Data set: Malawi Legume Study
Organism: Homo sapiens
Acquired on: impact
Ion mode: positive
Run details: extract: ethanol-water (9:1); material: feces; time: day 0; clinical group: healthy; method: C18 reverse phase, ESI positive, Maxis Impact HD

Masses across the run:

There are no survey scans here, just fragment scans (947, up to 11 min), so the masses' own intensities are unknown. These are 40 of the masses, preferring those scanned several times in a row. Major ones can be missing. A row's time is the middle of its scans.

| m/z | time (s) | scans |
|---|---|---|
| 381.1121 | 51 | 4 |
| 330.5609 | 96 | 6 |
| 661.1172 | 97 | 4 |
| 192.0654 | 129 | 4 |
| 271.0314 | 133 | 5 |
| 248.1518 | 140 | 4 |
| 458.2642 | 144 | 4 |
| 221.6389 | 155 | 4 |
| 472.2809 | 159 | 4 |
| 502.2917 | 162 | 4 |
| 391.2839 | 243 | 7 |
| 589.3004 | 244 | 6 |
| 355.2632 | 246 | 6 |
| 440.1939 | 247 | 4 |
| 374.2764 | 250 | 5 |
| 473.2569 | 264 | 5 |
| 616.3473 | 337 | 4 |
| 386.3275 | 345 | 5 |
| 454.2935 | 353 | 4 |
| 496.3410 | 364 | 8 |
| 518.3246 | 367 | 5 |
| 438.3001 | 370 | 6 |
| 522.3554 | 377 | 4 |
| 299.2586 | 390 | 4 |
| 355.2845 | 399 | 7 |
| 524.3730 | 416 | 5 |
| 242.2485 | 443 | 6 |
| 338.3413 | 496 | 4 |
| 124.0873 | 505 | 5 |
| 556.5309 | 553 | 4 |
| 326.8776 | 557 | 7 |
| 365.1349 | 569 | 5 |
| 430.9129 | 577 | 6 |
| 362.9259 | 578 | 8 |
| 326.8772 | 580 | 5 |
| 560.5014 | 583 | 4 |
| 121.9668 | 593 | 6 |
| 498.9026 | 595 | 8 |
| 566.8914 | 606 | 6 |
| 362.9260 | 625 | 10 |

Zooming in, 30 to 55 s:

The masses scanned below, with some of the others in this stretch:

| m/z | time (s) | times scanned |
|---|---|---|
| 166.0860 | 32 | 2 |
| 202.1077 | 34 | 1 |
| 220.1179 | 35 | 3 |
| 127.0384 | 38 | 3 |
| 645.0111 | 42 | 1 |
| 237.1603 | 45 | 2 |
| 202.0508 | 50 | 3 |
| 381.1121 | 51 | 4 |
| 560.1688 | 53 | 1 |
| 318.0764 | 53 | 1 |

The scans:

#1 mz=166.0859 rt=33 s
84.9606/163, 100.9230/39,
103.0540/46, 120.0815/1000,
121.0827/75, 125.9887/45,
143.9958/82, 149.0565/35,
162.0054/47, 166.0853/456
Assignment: Likely Phenylalanine, NC(Cc1ccccc1)C(=O)O (C9H11NO2, [M+H]+). This scan alone may not settle the call. Confidence 0.86.
Fragment ions: 166.0853: C9H12NO2+ precursor; 120.0815: C8H10N+ phenylalanine immonium; 103.0540: C8H7+ (loss of CH5NO2)
Possible structures for C9H11NO2 [M+H]+ (probability): Phenylalanine, NC(Cc1ccccc1)C(=O)O 0.86; none of these 0.14

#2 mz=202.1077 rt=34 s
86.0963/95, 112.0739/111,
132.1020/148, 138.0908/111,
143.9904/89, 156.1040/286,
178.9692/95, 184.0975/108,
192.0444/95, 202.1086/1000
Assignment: Likely formula C9H15NO4 ([M+H]+, ion C9H16NO4+).

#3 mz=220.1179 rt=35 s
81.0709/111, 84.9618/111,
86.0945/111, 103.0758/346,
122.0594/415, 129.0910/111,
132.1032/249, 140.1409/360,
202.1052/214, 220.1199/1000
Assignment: [M+H]+ of C9H17NO5; best candidate, uncertain: pantothenic acid, CC(C)(CO)C(O)C(=O)NCCC(=O)O.

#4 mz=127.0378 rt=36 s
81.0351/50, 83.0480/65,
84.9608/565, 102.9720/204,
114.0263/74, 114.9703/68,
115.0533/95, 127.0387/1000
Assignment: Reads as inorganic or metal-containing ion. This scan alone may not settle the call. Confidence 0.64.

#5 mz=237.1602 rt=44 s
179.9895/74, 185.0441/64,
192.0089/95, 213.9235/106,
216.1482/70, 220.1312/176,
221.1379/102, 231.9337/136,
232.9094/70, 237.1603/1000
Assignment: Tentative composition C13H21N2O2+.

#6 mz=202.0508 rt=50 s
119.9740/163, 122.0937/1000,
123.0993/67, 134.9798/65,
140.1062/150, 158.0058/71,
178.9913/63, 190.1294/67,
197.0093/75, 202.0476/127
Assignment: [M+Na]+ of C6H13NO3S; best candidate, uncertain: Cyclamate, O=S(=O)(O)NC1CCCCC1. This scan alone may not settle the call. Confidence 0.59.
Fragment ions: 122.0937: C6H13NNa+ (loss of SO3)
Possible structures for C6H13NO3S [M+Na]+ (probability): Cyclamate, O=S(=O)(O)NC1CCCCC1 0.59; none of these 0.41

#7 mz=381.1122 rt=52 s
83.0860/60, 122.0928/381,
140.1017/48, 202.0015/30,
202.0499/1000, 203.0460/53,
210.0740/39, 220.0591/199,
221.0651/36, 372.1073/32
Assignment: Comes out with scan 6, and together they fit one molecule, C6H13NO3S, as [M+Na]+ there and [2M+Na]+ here. The ion is then C12H26N2NaO6S2+.

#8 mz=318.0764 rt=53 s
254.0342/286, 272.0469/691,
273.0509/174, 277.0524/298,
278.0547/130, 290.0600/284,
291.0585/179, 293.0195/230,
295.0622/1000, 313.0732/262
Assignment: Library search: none. No formula scored well.

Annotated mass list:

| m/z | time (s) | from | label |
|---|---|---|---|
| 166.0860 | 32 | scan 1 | likely Phenylalanine, C9H11NO2 [M+H]+ |
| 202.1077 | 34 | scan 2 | probably C9H15NO4 [M+H]+ |
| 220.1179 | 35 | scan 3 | tentatively pantothenic acid, C9H17NO5 [M+H]+ |
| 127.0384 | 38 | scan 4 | probably an inorganic or metal-containing ion |
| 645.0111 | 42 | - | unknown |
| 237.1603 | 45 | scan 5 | tentatively C13H21N2O2+ |
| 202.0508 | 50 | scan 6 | tentatively Cyclamate, C6H13NO3S [M+Na]+ |
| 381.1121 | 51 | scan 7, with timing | probably [2M+Na]+ of the molecule that gives 202.0508 (tentatively Cyclamate) |
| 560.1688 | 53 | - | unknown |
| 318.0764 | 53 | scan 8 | unknown |

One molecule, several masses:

- At 50 s, 2 masses probably come from one molecule, tentatively Cyclamate (C6H13NO3S): 202.0508 [M+Na]+ and 381.1121 [2M+Na]+.